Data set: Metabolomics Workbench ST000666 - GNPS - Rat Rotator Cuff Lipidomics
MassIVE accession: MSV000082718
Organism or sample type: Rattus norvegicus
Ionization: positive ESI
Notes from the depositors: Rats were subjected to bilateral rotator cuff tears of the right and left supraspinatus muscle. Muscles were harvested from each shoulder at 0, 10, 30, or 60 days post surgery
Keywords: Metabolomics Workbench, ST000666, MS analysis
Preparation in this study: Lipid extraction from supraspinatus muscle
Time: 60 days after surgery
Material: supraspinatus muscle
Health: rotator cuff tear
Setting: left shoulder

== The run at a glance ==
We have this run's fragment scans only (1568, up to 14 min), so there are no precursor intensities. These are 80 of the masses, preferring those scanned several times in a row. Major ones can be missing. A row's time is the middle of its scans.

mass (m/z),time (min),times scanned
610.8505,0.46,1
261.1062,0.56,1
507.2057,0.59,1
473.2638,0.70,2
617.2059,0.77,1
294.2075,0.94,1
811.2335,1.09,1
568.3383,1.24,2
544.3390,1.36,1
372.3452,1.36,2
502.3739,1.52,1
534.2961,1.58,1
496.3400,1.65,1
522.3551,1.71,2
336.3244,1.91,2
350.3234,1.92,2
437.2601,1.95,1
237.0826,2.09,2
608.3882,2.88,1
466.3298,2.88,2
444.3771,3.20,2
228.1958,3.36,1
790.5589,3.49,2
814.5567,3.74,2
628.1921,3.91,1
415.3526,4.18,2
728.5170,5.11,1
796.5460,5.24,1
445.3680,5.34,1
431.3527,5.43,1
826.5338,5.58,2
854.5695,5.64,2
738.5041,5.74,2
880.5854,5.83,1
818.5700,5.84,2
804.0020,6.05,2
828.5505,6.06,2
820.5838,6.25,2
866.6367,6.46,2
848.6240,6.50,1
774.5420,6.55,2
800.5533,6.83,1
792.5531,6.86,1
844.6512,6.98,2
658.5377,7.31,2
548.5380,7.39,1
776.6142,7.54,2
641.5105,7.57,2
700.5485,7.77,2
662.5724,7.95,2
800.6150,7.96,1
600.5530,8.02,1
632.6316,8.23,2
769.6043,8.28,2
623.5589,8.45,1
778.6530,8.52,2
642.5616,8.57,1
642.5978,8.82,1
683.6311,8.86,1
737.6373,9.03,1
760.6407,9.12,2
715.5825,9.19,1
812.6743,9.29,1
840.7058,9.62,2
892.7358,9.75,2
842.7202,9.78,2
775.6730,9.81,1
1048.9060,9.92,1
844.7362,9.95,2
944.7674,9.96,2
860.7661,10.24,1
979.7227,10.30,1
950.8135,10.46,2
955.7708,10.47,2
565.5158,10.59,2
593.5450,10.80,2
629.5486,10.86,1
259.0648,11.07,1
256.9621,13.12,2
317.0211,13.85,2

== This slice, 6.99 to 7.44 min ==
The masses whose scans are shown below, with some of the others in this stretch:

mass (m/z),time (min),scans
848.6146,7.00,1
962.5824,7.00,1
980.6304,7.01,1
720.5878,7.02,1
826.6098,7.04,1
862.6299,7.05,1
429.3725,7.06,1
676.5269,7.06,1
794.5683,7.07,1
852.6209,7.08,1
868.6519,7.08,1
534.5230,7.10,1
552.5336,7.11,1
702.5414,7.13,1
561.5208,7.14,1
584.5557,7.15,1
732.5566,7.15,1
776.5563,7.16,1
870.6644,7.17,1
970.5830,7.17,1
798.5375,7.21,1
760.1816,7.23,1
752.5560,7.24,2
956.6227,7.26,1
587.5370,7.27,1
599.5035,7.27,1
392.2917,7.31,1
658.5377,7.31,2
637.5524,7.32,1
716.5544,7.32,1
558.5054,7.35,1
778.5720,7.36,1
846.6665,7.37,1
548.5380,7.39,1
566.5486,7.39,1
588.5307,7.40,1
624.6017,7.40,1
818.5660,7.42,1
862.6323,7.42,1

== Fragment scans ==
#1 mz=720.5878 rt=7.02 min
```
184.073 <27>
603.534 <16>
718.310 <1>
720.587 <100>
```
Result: Likely formula C40H82NO7P ([M+H]+, ion C40H83NO7P+). Confidence 0.89. Likely class: Glycerophospholipids.
Fragment ions: 184.073: C5H15NO4P+ | 603.534: C39H71O4+ | 720.587: precursor

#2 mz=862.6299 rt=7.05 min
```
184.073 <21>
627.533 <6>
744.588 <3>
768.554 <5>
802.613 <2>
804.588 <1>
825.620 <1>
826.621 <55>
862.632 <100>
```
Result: Best ion formula, uncertain: C50H89NO8P+.

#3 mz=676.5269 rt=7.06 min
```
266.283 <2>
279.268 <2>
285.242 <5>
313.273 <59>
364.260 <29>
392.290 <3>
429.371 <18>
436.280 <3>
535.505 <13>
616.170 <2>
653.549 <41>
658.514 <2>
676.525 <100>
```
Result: Likely formula C37H74NO7P ([M+H]+, ion C37H75NO7P+). Confidence 0.99.
Fragment ions: 285.242: C17H33O3+ | 313.273: C19H37O3+ | 364.260: C18H39NO4P+ | 676.525: precursor

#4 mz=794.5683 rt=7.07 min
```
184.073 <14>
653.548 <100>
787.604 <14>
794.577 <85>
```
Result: Level 4: C45H81NO8P+.
Fragment ions: 184.073: C5H15NO4P+ | 794.577: precursor

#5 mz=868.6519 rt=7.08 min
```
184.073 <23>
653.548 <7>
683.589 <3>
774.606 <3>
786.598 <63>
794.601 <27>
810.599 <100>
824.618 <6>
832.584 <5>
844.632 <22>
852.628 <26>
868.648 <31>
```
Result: Best ion formula, uncertain: C48H91N3O8P+. This ion alone may not settle the call. Confidence 0.50.
Fragment ions: 810.599: C46H85NO8P+ (C2H6N2 lost) | 824.618: C47H87NO8P+ (CH4N2 lost) | 852.628: C47H87N3O8P+ (CH4 lost) | 868.648: precursor

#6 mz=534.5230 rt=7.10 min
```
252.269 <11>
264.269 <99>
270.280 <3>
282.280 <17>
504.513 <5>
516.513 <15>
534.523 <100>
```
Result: Composition C35H68NO2+; not identified further. Confidence 1.00. Likely class: Sphingolipids.
Fragment ions: 252.269: C17H34N+ | 264.269: C18H34N+ | 282.280: C18H36NO+ | 504.513: C34H66NO+ (CH2O lost) | 516.513: C35H66NO+ (H2O lost) | 534.523: precursor

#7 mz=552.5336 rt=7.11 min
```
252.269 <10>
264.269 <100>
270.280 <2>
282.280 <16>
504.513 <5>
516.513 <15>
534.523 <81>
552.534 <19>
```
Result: Fragments are those of a ceramide. Mass fits Cer 18:1;O2/17:0, C35H69NO3, as [M+H]+.
Fragment ions: 252.269: C17H34N+ | 264.269: C18H34N+ | 282.280: C18H36NO+ | 504.513: C34H66NO+ (CH4O2 lost) | 516.513: C35H66NO+ (2 H2O lost) | 534.523: C35H68NO2+ (H2O lost) | 552.534: precursor

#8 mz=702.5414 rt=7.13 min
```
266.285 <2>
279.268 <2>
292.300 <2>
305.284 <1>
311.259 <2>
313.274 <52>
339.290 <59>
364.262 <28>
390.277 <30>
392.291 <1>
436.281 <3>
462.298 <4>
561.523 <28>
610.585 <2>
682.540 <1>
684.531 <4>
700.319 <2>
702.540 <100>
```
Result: Composition C39H77NO7P+; not identified further. Confidence 1.00.
Fragment ions: 311.259: C19H35O3+ | 313.274: C19H37O3+ | 339.290: C21H39O3+ | 364.262: C18H39NO4P+ | 390.277: C20H41NO4P+ | 436.281: C21H43NO6P+ | 462.298: C23H45NO6P+ | 561.523: C37H69O3+ | 684.531: C39H75NO6P+ (H2O lost) | 702.540: precursor

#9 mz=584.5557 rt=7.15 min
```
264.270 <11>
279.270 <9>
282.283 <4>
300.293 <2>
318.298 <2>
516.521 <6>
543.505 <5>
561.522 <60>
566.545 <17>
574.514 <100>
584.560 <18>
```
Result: Reads as inorganic or metal-containing ion. Confidence 0.65.

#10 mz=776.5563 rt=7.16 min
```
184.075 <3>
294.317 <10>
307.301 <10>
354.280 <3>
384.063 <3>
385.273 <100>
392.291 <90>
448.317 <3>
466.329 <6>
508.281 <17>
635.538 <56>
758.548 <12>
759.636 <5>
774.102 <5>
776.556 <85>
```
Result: Composition C45H79NO7P+; not identified further. Confidence 1.00. Likely class: Glycerophospholipids.
Fragment ions: 294.317: C20H40N+ | 307.301: C21H39O+ | 392.291: C20H43NO4P+ | 466.329: C23H49NO6P+ | 508.281: C27H43NO6P+ | 758.548: C45H77NO6P+ (H2O lost) | 776.556: precursor

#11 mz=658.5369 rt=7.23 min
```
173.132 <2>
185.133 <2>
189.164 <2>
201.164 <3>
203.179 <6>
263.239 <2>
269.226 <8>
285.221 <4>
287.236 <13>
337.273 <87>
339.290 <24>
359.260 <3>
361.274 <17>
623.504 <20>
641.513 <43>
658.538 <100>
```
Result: Lipid: DG 18:2_20:4 (C41H68O5, [M+NH4]+).
Fragment ions: 203.179: C15H23+ | 269.226: C20H29+ | 285.221: C20H29O+ | 287.236: C20H31O+ | 337.273: C21H37O3+ | 339.290: C21H39O3+ | 361.274: C23H37O3+ | 623.504: C41H67O4+ (H2O + NH3 lost) | 641.513: C41H69O5+ (NH3 lost) | 658.538: precursor

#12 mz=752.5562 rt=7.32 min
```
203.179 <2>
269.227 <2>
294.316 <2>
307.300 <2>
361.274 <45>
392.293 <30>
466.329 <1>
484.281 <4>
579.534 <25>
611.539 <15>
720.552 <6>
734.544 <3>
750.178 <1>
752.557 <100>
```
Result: [M+H]+ of PE O-38:5, C43H78NO7P. Confidence 0.97.
Fragment ions: 294.316: C20H40N+ | 307.300: C21H39O+ | 361.274: C23H37O3+ | 392.293: C20H43NO4P+ | 484.281: C25H43NO6P+ | 579.534: C37H71O4+ | 611.539: C41H71O3+ | 752.557: precursor

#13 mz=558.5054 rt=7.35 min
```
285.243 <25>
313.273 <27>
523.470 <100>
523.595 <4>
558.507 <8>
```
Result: DG 14:0_16:0, C33H64O5, [M+NH4]+; diacylglycerol by its class-specific fragments.
Fragment ions: 285.243: C17H33O3+ | 313.273: C19H37O3+ | 523.470: C33H63O4+ (H2O + NH3 lost) | 558.507: precursor

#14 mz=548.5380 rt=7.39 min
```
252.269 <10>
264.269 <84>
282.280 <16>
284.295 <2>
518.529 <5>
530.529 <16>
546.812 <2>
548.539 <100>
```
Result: Composition C36H70NO2+; not identified further. Confidence 1.00. Likely class: Sphingolipids.
Fragment ions: 252.269: C17H34N+ | 264.269: C18H34N+ | 282.280: C18H36NO+ | 518.529: C35H68NO+ (CH2O lost) | 530.529: C36H68NO+ (H2O lost) | 548.539: precursor

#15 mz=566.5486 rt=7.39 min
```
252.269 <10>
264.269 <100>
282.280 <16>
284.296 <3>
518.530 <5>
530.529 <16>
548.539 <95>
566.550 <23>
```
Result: The fragments point to ceramide: Cer 18:1;O2/18:0, C36H71NO3, [M+H]+.
Fragment ions: 252.269: C17H34N+ | 264.269: C18H34N+ | 282.280: C18H36NO+ | 518.530: C35H68NO+ (CH4O2 lost) | 530.529: C36H68NO+ (2 H2O lost) | 548.539: C36H70NO2+ (H2O lost) | 566.550: precursor

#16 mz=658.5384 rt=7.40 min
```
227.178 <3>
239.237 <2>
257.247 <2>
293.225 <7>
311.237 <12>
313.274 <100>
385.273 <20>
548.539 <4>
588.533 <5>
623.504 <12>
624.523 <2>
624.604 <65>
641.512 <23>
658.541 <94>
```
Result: DG 16:0_22:6, C41H68O5, [M+NH4]+; diacylglycerol by its class-specific fragments.
Fragment ions: 293.225: C22H29+ | 311.237: C22H31O+ | 313.274: C19H37O3+ | 385.273: C25H37O3+ | 588.533: C38H70NO3+ (C3H2O2 lost) | 623.504: C41H67O4+ (H2O + NH3 lost) | 641.512: C41H69O5+ (NH3 lost) | 658.541: precursor

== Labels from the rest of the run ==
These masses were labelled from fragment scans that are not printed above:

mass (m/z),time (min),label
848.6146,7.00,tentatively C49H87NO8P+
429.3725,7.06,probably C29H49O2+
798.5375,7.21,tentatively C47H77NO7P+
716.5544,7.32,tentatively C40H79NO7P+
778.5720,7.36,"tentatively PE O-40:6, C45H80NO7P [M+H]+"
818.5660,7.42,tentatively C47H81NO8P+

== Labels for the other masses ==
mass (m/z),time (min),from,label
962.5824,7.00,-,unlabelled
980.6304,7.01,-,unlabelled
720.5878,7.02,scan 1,probably C40H82NO7P [M+H]+
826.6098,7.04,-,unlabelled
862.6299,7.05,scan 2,tentatively C50H89NO8P+
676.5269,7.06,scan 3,probably C37H74NO7P [M+H]+
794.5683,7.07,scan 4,C45H81NO8P+
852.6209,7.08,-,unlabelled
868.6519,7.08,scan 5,tentatively C48H91N3O8P+
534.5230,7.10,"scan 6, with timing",probably [M+H-H2O]+ of the molecule that gives 552.5336 (Cer 18:1;O2/17:0)
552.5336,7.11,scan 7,"Cer 18:1;O2/17:0, C35H69NO3 [M+H]+"
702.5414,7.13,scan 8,C39H77NO7P+
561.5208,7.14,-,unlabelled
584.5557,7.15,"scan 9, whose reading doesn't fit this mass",unlabelled
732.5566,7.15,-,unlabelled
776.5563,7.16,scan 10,C45H79NO7P+
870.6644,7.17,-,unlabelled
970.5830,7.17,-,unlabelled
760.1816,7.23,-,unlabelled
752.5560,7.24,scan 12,"PE O-38:5, C43H78NO7P [M+H]+"
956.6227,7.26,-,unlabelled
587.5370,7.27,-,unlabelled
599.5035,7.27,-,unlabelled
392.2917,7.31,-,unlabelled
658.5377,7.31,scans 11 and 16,"DG 18:2_20:4, C41H68O5 [M+NH4]+"
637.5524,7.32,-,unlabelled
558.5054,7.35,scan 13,"DG 14:0_16:0, C33H64O5 [M+NH4]+"
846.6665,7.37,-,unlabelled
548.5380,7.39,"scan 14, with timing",probably [M+H-H2O]+ of the molecule that gives 566.5486 (Cer 18:1;O2/18:0)
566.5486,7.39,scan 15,"Cer 18:1;O2/18:0, C36H71NO3 [M+H]+"
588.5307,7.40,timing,probably [M+Na]+ of the molecule that gives 566.5486 (Cer 18:1;O2/18:0)
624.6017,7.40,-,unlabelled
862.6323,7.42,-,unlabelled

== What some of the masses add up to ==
- At 7.11 min, 2 masses probably come from one molecule, Cer 18:1;O2/17:0 (C35H69NO3): 552.5336 [M+H]+ and 534.5230 [M+H-H2O]+.
- At 7.39 min, 3 masses probably come from one molecule, Cer 18:1;O2/18:0 (C36H71NO3): 566.5486 [M+H]+, 588.5307 [M+Na]+ and 548.5380 [M+H-H2O]+.